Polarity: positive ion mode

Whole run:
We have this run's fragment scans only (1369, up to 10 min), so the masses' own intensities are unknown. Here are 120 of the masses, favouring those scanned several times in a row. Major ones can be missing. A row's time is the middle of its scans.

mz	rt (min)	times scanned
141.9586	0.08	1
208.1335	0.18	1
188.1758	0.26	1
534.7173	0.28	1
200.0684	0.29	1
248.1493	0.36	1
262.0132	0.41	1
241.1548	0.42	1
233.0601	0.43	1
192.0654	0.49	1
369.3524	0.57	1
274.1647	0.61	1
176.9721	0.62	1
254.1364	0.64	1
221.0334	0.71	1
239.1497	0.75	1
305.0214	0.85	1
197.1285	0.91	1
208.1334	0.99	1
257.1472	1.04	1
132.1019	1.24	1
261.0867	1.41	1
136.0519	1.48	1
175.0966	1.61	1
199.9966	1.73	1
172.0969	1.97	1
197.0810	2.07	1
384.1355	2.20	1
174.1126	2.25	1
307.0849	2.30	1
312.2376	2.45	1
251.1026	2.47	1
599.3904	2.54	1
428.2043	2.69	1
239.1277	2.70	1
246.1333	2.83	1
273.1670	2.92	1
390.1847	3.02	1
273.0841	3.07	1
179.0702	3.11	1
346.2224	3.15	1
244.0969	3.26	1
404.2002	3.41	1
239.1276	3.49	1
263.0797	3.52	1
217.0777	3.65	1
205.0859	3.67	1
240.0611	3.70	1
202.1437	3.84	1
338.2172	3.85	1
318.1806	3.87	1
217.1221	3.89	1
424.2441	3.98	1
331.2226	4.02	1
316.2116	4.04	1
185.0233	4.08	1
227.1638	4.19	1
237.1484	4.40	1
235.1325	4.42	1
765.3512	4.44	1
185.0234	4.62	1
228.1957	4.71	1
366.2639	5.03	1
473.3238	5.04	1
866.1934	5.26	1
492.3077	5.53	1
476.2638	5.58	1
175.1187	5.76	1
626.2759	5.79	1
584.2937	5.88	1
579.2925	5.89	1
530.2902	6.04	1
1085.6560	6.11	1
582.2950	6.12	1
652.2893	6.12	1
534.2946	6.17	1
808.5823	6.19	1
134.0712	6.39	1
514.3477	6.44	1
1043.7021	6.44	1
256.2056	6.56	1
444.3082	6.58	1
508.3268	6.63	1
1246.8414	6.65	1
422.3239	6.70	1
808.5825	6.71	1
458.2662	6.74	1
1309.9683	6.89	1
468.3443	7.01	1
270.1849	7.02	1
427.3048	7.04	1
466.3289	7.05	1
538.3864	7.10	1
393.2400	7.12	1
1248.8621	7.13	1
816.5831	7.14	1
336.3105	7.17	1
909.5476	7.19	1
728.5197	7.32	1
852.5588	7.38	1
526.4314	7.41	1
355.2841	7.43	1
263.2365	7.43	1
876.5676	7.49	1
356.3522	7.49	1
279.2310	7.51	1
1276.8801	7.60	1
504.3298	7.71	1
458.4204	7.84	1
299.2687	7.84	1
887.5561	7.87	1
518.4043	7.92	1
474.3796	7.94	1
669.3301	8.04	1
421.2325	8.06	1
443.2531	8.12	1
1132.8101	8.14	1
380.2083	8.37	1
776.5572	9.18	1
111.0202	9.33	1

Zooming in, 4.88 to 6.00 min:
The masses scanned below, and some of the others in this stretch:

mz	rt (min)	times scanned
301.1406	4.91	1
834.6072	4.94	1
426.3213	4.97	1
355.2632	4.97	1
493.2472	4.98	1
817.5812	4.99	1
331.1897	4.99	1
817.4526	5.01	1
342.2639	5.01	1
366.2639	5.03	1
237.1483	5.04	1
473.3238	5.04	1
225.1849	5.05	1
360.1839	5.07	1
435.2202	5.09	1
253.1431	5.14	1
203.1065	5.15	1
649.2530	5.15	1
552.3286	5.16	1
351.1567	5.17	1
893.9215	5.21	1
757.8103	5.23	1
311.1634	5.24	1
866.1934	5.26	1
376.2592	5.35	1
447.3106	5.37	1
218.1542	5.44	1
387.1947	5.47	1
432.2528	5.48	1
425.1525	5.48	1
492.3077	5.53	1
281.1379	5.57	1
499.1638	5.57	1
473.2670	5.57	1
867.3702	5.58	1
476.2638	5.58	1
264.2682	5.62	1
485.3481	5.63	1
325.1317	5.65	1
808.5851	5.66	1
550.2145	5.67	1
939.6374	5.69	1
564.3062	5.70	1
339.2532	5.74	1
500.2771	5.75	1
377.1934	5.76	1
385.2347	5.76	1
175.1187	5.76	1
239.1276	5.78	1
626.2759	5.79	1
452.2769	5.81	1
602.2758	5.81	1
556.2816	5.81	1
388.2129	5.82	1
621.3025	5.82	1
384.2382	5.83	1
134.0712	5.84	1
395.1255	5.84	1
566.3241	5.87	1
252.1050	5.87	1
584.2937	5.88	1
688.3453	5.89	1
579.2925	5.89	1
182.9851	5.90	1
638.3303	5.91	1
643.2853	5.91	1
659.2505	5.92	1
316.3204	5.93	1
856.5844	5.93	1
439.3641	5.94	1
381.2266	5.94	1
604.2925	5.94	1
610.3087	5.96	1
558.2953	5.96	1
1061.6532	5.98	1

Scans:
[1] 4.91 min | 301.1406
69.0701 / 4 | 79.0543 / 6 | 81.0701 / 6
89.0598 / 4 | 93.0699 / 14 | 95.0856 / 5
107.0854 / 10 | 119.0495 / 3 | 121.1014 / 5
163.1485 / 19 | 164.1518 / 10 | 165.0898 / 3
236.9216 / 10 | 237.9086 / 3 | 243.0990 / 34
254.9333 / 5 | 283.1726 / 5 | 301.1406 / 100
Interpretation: Ion formula probably C16H22NaO4+. Estimated probability 0.80.
Peaks:
- 301.1406 = precursor
- 243.0990 = C13H16NaO3+ (C3H6O lost)
- 163.1485 = C12H19+
- 121.1014 = C9H13+
- 119.0495 = C8H7O+
- 107.0854 = C8H11+
- 95.0856 = C7H11+
- 93.0699 = C7H9+
- 81.0701 = C6H9+
- 79.0543 = C6H7+
- 69.0701 = C5H9+

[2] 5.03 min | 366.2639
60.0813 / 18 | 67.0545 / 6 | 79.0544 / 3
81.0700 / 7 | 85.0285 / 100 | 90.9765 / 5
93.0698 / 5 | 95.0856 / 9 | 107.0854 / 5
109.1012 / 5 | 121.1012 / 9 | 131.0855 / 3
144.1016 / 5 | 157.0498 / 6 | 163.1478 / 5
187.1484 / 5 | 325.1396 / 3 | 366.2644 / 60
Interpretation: Ion formula C21H36NO4+; adduct and structure open. Estimated probability 1.00. Class: Fatty Acyls.
Peaks:
- 366.2644 = precursor
- 187.1484 = C14H19+
- 163.1478 = C12H19+
- 157.0498 = C7H9O4+
- 144.1016 = C7H14NO2+
- 121.1012 = C9H13+
- 109.1012 = C8H13+
- 107.0854 = C8H11+
- 95.0856 = C7H11+
- 93.0698 = C7H9+
- 85.0285 = C4H5O2+
- 81.0700 = C6H9+
- 67.0545 = C5H7+
- 60.0813 = C3H10N+

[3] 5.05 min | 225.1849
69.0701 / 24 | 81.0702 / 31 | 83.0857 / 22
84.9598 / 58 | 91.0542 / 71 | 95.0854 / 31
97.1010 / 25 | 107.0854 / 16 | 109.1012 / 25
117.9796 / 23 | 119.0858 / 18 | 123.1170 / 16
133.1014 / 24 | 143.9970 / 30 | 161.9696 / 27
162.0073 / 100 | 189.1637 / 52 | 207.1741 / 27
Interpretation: Ion formula probably C14H25O2+. The call may need more than this one scan. Estimated probability 0.84.
Peaks:
- 207.1741 = C14H23O+ (H2O lost)
- 189.1637 = C14H21+ (2 H2O lost)
- 123.1170 = C9H15+
- 119.0858 = C9H11+
- 109.1012 = C8H13+
- 107.0854 = C8H11+
- 97.1010 = C7H13+
- 95.0854 = C7H11+
- 91.0542 = C7H7+
- 83.0857 = C6H11+
- 81.0702 = C6H9+
- 69.0701 = C5H9+

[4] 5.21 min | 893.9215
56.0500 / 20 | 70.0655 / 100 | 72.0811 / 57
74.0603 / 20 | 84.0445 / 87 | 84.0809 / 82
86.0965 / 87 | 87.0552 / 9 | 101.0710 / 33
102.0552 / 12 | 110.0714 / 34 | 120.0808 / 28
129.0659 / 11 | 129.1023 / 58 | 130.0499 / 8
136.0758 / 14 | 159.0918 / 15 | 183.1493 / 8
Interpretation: Small ions: 159.0918 C10H11N2+, 136.0758 C8H10NO+, 130.0499 C5H8NO3+, 129.1023 C6H13N2O+, 129.0659 C5H9N2O2+, 120.0808 C8H10N+, 110.0714 C5H8N3+, 102.0552 C4H8NO2+, 101.0710 C4H9N2O+, 87.0552 C3H7N2O+, 86.0965 C5H12N+, 84.0809 C5H10N+, 84.0445 C4H6NO+, 74.0603 C3H8NO+, 72.0811 C4H10N+, 70.0655 C4H8N+, 56.0500 C3H6N+. Possible markers: 120.0808 (phenylalanine immonium), 110.0714 (histidine immonium), 86.0965 (leucine or isoleucine immonium).

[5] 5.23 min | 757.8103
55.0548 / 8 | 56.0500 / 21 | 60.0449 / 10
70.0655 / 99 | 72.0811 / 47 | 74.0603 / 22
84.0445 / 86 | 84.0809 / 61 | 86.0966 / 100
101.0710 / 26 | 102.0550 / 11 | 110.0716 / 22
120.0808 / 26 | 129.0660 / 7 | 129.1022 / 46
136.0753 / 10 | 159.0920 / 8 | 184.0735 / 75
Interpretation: Small ions: 159.0920 C10H11N2+, 129.1022 C6H13N2O+, 129.0660 C5H9N2O2+, 120.0808 C8H10N+, 102.0550 C4H8NO2+, 101.0710 C4H9N2O+, 86.0966 C5H12N+, 84.0809 C5H10N+, 84.0445 C4H6NO+, 74.0603 C3H8NO+, 72.0811 C4H10N+, 70.0655 C4H8N+, 60.0449 C2H6NO+, 56.0500 C3H6N+, 55.0548 C4H7+. Possible markers: 120.0808 (phenylalanine immonium), 84.0809 (lysine or pipecolate immonium), 84.0445 (glutamate or glutamine fragment).

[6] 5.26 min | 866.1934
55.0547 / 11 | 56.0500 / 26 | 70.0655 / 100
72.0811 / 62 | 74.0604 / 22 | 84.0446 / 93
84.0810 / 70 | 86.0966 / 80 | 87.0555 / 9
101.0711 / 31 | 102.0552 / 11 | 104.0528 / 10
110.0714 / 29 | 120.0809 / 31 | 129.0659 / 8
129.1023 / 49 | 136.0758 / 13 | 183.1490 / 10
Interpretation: Small ions: 136.0758 C8H10NO+, 129.1023 C6H13N2O+, 129.0659 C5H9N2O2+, 120.0809 C8H10N+, 110.0714 C5H8N3+, 102.0552 C4H8NO2+, 101.0711 C4H9N2O+, 87.0555 C3H7N2O+, 86.0966 C5H12N+, 84.0810 C5H10N+, 84.0446 C4H6NO+, 74.0604 C3H8NO+, 72.0811 C4H10N+, 70.0655 C4H8N+, 56.0500 C3H6N+, 55.0547 C4H7+. Possible markers: 120.0809 (phenylalanine immonium), 110.0714 (histidine immonium), 86.0966 (leucine or isoleucine immonium).

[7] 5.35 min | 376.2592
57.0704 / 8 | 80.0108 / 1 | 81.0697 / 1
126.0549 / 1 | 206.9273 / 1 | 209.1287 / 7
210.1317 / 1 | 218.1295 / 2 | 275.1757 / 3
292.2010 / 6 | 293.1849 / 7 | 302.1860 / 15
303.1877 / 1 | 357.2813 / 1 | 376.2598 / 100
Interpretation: Ion formula C21H34N3O3+; adduct and structure open. Estimated probability 0.93.
Peaks:
- 376.2598 = precursor
- 302.1860 = C17H24N3O2+ (C4H10O lost)
- 293.1849 = C16H25N2O3+ (C5H9N lost)
- 292.2010 = C16H26N3O2+ (C5H8O lost)
- 275.1757 = C16H23N2O2+
- 218.1295 = C12H16N3O+
- 209.1287 = C11H17N2O2+
- 126.0549 = C6H8NO2+
- 81.0697 = C6H9+
- 57.0704 = C4H9+

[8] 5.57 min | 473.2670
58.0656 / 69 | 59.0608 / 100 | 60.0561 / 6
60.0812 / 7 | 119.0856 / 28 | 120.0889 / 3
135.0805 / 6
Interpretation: Small ions: 135.0805 C9H11O+, 119.0856 C9H11+, 60.0812 C3H10N+, 59.0608 C2H7N2+, 58.0656 C3H8N+.

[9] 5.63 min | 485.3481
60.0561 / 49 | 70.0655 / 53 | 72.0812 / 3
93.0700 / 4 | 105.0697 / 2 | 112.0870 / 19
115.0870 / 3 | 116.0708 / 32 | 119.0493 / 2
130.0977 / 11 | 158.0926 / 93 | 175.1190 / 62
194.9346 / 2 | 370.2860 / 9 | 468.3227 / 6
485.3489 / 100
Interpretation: C28H45N4O3+; most likely C28H44N4O3 as [M+H]+. No structure assigned. Estimated probability 0.98.
Peaks:
- 485.3489 = precursor
- 468.3227 = C28H42N3O3+ (NH3 lost)
- 370.2860 = C23H36N3O+
- 175.1190 = C6H15N4O2+
- 158.0926 = C6H12N3O2+
- 130.0977 = C5H12N3O+
- 116.0708 = C5H10NO2+
- 112.0870 = C5H10N3+
- 93.0700 = C7H9+
- 70.0655 = C4H8N+

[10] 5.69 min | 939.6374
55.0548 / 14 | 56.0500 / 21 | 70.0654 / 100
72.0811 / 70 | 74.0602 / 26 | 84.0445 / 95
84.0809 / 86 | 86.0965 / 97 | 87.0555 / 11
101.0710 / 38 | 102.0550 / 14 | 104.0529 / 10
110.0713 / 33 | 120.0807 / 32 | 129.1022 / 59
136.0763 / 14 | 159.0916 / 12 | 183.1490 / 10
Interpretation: Small ions: 159.0916 C10H11N2+, 136.0763 C8H10NO+, 129.1022 C6H13N2O+, 120.0807 C8H10N+, 110.0713 C5H8N3+, 102.0550 C4H8NO2+, 101.0710 C4H9N2O+, 87.0555 C3H7N2O+, 86.0965 C5H12N+, 84.0809 C5H10N+, 84.0445 C4H6NO+, 74.0602 C3H8NO+, 72.0811 C4H10N+, 70.0654 C4H8N+, 56.0500 C3H6N+, 55.0548 C4H7+. Possible markers: 120.0807 (phenylalanine immonium), 110.0713 (histidine immonium), 86.0965 (leucine or isoleucine immonium).

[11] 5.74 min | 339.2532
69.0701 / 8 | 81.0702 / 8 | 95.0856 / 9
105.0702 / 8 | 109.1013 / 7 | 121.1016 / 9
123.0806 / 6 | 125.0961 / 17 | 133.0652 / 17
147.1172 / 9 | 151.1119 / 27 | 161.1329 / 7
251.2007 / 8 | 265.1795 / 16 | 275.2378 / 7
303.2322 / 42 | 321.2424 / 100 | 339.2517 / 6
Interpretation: C20H35O4+; most likely C20H34O4 as [M+H]+. No structure assigned. Estimated probability 0.78.
Peaks:
- 339.2517 = precursor
- 321.2424 = C20H33O3+ (H2O lost)
- 303.2322 = C20H31O2+ (2 H2O lost)
- 275.2378 = C19H31O+ (CH2O2 + H2O lost)
- 265.1795 = C16H25O3+ (C4H10O lost)
- 251.2007 = C16H27O2+ (C4H8O2 lost)
- 161.1329 = C12H17+
- 151.1119 = C10H15O+
- 147.1172 = C11H15+
- 133.0652 = C9H9O+
- 125.0961 = C8H13O+
- 123.0806 = C8H11O+
- 121.1016 = C9H13+
- 109.1013 = C8H13+
- 105.0702 = C8H9+
- 95.0856 = C7H11+
- 81.0702 = C6H9+
- 69.0701 = C5H9+

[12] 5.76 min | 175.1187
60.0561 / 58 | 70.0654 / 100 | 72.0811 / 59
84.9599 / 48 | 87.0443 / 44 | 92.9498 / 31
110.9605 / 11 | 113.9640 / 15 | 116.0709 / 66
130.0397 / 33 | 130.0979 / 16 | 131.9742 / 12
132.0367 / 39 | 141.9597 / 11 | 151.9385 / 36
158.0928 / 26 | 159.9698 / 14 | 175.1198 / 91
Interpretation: [M+H]+ of C6H14N4O2; best candidate, uncertain: Arginine, NC(N)=NCCCC(N)C(=O)O. Estimated probability 0.58.
Peaks:
- 175.1198 = precursor
- 158.0928 = C6H12N3O2+ (NH3 lost)
- 130.0979 = C5H12N3O+ (CH3NO lost)
- 116.0709 = C5H10NO2+ (CH5N3 lost)
- 87.0443 = C4H7O2+ (C2H8N4 lost)
- 72.0811 = C4H10N+
- 70.0654 = C4H8N+
Structure candidates for C6H14N4O2 [M+H]+, most likely first:
- Arginine, NC(N)=NCCCC(N)C(=O)O: 58%
- other: 42%

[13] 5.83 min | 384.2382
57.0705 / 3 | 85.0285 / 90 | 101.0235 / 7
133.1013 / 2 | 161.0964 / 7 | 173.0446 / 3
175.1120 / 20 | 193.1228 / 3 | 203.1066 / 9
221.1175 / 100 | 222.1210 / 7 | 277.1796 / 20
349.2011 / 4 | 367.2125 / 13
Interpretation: Ion formula probably C20H34NO6+. Estimated probability 0.72.
Peaks:
- 367.2125 = C20H31O6+ (NH3 lost)
- 277.1796 = C17H25O3+
- 221.1175 = C13H17O3+
- 203.1066 = C13H15O2+
- 175.1120 = C12H15O+
- 161.0964 = C11H13O+
- 101.0235 = C4H5O3+
- 85.0285 = C4H5O2+

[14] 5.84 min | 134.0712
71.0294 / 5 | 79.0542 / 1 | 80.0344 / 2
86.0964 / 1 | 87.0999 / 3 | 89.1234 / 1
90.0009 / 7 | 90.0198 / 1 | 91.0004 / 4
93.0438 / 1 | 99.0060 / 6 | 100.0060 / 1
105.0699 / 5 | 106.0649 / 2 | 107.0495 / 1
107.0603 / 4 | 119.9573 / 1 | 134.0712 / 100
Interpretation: Ion formula C7H8N3+; adduct and structure open. This scan alone may not settle the call.

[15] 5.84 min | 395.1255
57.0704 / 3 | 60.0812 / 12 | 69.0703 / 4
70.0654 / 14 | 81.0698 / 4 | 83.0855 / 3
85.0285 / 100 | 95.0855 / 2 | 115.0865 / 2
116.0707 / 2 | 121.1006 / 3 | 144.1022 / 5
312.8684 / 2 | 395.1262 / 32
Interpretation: Small ions: 85.0285 C4H5O2+, 70.0654 C4H8N+, 60.0812 C3H10N+. Possible markers: 85.0285 (the acylcarnitine marker). Formula candidates: C18H23N2O6S+ 0.13.

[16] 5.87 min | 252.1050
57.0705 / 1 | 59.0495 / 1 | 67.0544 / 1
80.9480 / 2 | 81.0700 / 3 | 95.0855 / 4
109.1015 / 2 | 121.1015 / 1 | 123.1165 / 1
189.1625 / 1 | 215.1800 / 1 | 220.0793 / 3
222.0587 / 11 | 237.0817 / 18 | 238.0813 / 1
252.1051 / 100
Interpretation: Neutral losses: CH4O to 220.0793. Formula candidates: C13H18NO2S+ 0.90. Top candidate: [M+H]+ of C13H17NO2S. If C13H18NO2S+: peaks explained: 222.0587 C11H12NO2S+, 220.0793 C12H14NOS+, 109.1015 C8H13+, 95.0855 C7H11+, 81.0700 C6H9+, 59.0495 C3H7O+.

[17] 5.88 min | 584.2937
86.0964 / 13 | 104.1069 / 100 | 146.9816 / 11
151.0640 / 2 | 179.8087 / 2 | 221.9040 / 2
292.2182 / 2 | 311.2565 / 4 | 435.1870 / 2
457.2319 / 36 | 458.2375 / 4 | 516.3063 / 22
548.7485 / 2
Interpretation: Small ions: 104.1069 C5H14NO+, 86.0964 C5H12N+. Possible markers: 104.1069 (choline).

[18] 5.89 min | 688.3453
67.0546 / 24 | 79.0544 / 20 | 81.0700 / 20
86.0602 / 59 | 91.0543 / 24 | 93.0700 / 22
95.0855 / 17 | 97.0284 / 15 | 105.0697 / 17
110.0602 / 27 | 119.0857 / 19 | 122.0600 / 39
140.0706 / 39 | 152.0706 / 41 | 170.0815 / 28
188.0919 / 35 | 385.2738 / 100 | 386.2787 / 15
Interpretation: [M+H]+ of C33H54NO12P; a weak lead is CCC=CCC=CCC=CCC=CCC=CCC=CCCC(=O)OC(CO)COP(=O)(O)OCCNCC1(O)OCC(O)C(O)C1O or something close to it. Estimated probability 0.52.
Peaks:
- 385.2738 = C25H37O3+
- 188.0919 = C8H14NO4+
- 170.0815 = C8H12NO3+
- 152.0706 = C8H10NO2+
- 140.0706 = C7H10NO2+
- 122.0600 = C7H8NO+
- 119.0857 = C9H11+
- 110.0602 = C6H8NO+
- 105.0697 = C8H9+
- 97.0284 = C5H5O2+
- 95.0855 = C7H11+
- 93.0700 = C7H9+
- 91.0543 = C7H7+
- 86.0602 = C4H8NO+
- 81.0700 = C6H9+
- 79.0544 = C6H7+
- 67.0546 = C5H7+

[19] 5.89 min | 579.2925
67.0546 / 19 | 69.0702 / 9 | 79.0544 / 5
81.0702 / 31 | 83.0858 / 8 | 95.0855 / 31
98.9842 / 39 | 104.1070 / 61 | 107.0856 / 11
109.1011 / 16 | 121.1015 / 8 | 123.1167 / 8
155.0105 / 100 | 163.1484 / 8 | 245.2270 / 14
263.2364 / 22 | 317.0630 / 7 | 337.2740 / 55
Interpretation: Tentatively the lipid LPI 18:2 (C27H49O12P, [M+H-H2O]+). Estimated probability 0.56.
Peaks:
- 337.2740 = C21H37O3+
- 317.0630 = C9H18O10P+
- 263.2364 = C18H31O+
- 245.2270 = C18H29+
- 163.1484 = C12H19+
- 155.0105 = C3H8O5P+
- 123.1167 = C9H15+
- 121.1015 = C9H13+
- 109.1011 = C8H13+
- 107.0856 = C8H11+
- 98.9842 = H4O4P+
- 95.0855 = C7H11+
- 83.0858 = C6H11+
- 81.0702 = C6H9+
- 79.0544 = C6H7+
- 69.0702 = C5H9+
- 67.0546 = C5H7+

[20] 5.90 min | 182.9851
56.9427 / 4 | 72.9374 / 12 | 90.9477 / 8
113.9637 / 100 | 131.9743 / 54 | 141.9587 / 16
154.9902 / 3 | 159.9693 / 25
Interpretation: Likely inorganic or metal-containing ion. Estimated probability 0.80.

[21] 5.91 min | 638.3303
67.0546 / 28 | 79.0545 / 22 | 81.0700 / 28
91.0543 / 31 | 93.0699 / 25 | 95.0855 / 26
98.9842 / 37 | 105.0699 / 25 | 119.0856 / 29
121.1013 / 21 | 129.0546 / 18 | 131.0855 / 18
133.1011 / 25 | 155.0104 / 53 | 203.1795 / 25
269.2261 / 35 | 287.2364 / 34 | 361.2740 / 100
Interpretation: Tentatively the lipid LPI 20:4 (C29H49O12P, [M+NH4]+). Estimated probability 0.57.
Peaks:
- 361.2740 = C23H37O3+
- 287.2364 = C20H31O+
- 269.2261 = C20H29+
- 203.1795 = C15H23+
- 155.0104 = C3H8O5P+
- 133.1011 = C10H13+
- 131.0855 = C10H11+
- 129.0546 = C6H9O3+
- 121.1013 = C9H13+
- 119.0856 = C9H11+
- 105.0699 = C8H9+
- 98.9842 = H4O4P+
- 95.0855 = C7H11+
- 93.0699 = C7H9+
- 91.0543 = C7H7+
- 81.0700 = C6H9+
- 79.0545 = C6H7+
- 67.0546 = C5H7+

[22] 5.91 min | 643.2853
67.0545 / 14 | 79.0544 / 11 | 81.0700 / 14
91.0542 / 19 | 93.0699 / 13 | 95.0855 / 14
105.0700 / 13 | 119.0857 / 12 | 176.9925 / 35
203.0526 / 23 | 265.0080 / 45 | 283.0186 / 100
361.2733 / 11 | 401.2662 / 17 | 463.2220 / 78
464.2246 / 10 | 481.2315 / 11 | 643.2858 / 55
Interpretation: Appears at about the same time as scan 21, and the two masses fit one molecule, C29H49O12P, as [M+NH4]+ there and [M+Na]+ here. Tentatively the lipid LPI 20:4 (C29H49O12P, [M+Na]+). Estimated probability 0.50.
Peaks:
- 643.2858 = precursor
- 481.2315 = C23H39NaO7P+
- 463.2220 = C23H37NaO6P+
- 361.2733 = C23H37O3+
- 283.0186 = C6H13NaO9P+
- 265.0080 = C6H11NaO8P+
- 203.0526 = C6H12NaO6+
- 176.9925 = C3H7NaO5P+
- 119.0857 = C9H11+
- 105.0700 = C8H9+
- 95.0855 = C7H11+
- 93.0699 = C7H9+
- 91.0542 = C7H7+
- 81.0700 = C6H9+
- 79.0544 = C6H7+
- 67.0545 = C5H7+

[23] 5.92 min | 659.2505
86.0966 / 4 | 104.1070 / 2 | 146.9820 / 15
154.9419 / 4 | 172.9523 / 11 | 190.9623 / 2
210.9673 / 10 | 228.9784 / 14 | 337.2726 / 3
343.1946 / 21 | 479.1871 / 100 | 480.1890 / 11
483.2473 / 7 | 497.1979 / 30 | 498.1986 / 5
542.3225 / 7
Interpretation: Neutral losses: C6H10O5 to 497.1979, C6H12O6 to 479.1871.

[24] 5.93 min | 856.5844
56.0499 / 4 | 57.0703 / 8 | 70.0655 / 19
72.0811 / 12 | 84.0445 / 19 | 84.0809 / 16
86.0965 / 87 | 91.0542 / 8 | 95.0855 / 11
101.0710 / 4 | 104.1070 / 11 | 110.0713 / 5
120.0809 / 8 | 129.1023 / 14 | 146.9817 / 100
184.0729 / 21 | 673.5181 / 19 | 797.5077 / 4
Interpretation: C48H84NNaO8P+; most likely C48H84NO8P as [M+Na]+. No structure assigned. Estimated probability 0.85. Class: Glycerophospholipids. This scan alone may not settle the call.
Peaks:
- 797.5077 = C45H75NaO8P+ (C3H9N lost)
- 146.9817 = C2H5NaO4P+
- 120.0809 = C8H10N+
- 104.1070 = C5H14NO+
- 95.0855 = C7H11+
- 91.0542 = C7H7+
- 86.0965 = C5H12N+
- 84.0809 = C5H10N+
- 84.0445 = C4H6NO+
- 72.0811 = C4H10N+
- 70.0655 = C4H8N+
- 57.0703 = C4H9+
- 56.0499 = C3H6N+

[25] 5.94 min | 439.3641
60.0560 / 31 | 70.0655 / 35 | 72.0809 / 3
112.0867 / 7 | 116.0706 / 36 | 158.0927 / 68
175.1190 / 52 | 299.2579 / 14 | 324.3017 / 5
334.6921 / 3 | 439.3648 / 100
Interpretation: Likely the lipid FA 18:1 amide of arginine (C24H46N4O3, [M+H]+). Estimated probability 0.85.
Peaks:
- 439.3648 = precursor
- 324.3017 = C19H38N3O+
- 299.2579 = C18H35O3+
- 175.1190 = C6H15N4O2+
- 158.0927 = C6H12N3O2+
- 116.0706 = C5H10NO2+
- 112.0867 = C5H10N3+
- 72.0809 = C4H10N+
- 70.0655 = C4H8N+

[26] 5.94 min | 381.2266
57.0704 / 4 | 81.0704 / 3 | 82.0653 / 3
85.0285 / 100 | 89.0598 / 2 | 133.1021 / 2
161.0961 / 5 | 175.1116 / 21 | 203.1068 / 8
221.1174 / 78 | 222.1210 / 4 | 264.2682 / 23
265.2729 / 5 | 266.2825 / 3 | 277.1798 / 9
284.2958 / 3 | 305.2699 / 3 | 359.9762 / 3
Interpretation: Formula candidates: C21H33O6+ 0.61. Top candidate: [M+H]+ of C21H32O6. If C21H33O6+: fragments: 277.1798 C17H25O3+, 221.1174 C13H17O3+, 203.1068 C13H15O2+, 175.1116 C12H15O+, 161.0961 C11H13O+, 85.0285 C4H5O2+.

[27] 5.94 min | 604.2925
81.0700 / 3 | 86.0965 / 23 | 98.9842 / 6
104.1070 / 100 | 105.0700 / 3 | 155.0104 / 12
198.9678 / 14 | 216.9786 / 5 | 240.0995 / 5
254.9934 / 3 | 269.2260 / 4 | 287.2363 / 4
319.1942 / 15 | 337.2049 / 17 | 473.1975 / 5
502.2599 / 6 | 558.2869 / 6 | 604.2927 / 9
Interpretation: Small ions: 104.1070 C5H14NO+, 86.0965 C5H12N+. Possible markers: 104.1070 (choline), 86.0965 (leucine or isoleucine immonium).

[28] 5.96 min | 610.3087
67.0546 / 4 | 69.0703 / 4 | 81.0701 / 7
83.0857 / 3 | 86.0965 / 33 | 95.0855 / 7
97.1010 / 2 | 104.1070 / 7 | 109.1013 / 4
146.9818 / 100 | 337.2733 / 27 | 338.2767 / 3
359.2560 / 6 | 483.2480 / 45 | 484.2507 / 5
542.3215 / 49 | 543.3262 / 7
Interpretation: Small ions: 104.1070 C5H14NO+, 95.0855 C7H11+, 86.0965 C5H12N+, 81.0701 C6H9+.

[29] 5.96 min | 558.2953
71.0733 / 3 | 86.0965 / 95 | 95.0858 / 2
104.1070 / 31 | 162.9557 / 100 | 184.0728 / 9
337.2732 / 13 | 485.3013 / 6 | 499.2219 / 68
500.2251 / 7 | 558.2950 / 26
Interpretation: Likely the lipid LPC 18:2 (C26H50NO7P, [M+K]+). Estimated probability 0.81.
Peaks:
- 558.2950 = precursor
- 499.2219 = C23H41KO7P+ (C3H9N lost)
- 485.3013 = C26H46O6P+
- 337.2732 = C21H37O3+
- 162.9557 = C2H5KO4P+
- 104.1070 = C5H14NO+
- 86.0965 = C5H12N+

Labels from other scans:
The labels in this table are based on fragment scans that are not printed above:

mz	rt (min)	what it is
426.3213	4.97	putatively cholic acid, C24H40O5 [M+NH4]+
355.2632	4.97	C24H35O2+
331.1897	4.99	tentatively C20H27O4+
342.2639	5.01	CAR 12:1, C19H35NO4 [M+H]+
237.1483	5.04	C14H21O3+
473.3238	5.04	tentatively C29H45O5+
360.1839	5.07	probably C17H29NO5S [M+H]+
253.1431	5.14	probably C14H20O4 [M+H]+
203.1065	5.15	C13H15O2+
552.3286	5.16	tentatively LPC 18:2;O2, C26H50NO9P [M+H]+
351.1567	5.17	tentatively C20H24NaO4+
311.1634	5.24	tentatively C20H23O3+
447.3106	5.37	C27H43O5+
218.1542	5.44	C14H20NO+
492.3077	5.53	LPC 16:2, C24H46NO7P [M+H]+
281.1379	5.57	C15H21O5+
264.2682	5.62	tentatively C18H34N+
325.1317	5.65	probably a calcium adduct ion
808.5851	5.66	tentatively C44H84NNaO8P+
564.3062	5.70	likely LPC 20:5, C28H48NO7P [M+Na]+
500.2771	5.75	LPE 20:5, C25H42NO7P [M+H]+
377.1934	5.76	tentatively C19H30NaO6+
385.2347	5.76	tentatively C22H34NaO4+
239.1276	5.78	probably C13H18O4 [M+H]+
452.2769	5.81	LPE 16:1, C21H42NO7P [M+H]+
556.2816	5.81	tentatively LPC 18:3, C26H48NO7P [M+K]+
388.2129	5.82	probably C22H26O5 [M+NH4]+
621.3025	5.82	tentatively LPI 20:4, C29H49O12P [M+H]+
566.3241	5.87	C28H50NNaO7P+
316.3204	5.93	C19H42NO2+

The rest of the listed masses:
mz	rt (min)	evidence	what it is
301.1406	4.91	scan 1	tentatively C16H22NaO4+
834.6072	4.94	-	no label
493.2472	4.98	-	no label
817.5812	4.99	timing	probably [2M+H]+ of the molecule that gives 426.3213 (putatively cholic acid)
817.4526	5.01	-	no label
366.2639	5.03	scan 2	C21H36NO4+
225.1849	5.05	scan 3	tentatively C14H25O2+
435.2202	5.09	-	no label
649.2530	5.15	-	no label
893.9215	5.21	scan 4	no label
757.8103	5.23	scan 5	no label
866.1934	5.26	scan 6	no label
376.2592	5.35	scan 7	C21H34N3O3+
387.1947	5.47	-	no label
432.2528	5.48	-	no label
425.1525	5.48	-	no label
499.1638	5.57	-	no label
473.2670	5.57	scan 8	no label
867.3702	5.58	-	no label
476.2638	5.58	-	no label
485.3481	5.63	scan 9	probably C28H44N4O3 [M+H]+
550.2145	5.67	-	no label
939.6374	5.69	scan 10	no label
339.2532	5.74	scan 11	probably C20H34O4 [M+H]+
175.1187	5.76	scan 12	tentatively Arginine, C6H14N4O2 [M+H]+
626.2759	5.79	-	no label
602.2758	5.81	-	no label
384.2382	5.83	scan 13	tentatively C20H34NO6+
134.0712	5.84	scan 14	probably C7H8N3+
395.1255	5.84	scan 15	no label
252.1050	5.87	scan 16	no label
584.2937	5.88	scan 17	no label
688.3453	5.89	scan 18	tentatively CCC=CCC=CCC=CCC=CCC=CCC=CCCC(=O)OC(CO)COP(=O)(O)OCCNCC1(O)OCC(O)C(O)C1O or an isomer, C33H54NO12P [M+H]+
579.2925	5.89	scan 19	tentatively LPI 18:2, C27H49O12P [M+H-H2O]+
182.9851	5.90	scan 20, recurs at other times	probably an inorganic or metal-containing ion (perhaps background, or a peak's tail)
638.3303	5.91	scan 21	tentatively LPI 20:4, C29H49O12P [M+NH4]+
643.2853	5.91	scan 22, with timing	probably [M+Na]+ of the molecule that gives 638.3303 (tentatively LPI 20:4)
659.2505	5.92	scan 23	no label
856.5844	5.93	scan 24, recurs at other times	probably C48H84NO8P [M+Na]+ (perhaps background, or a peak's tail)
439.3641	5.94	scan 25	likely FA 18:1 amide of arginine, C24H46N4O3 [M+H]+
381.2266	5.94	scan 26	no label
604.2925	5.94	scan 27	no label
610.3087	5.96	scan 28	no label
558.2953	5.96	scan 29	likely LPC 18:2, C26H50NO7P [M+K]+
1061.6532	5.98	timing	probably [2M+Na]+ of the molecule that gives 558.2953 (likely LPC 18:2)

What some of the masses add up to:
- At 4.97 min, 2 masses probably come from one molecule, putatively cholic acid (C24H40O5): 426.3213 [M+NH4]+ and 817.5812 [2M+H]+.
- At 5.91 min, 2 masses probably come from one molecule, tentatively LPI 20:4 (C29H49O12P): 638.3303 [M+NH4]+ and 643.2853 [M+Na]+.
- At 5.96 min, 2 masses probably come from one molecule, likely LPC 18:2 (C26H50NO7P): 558.2953 [M+K]+ and 1061.6532 [2M+Na]+.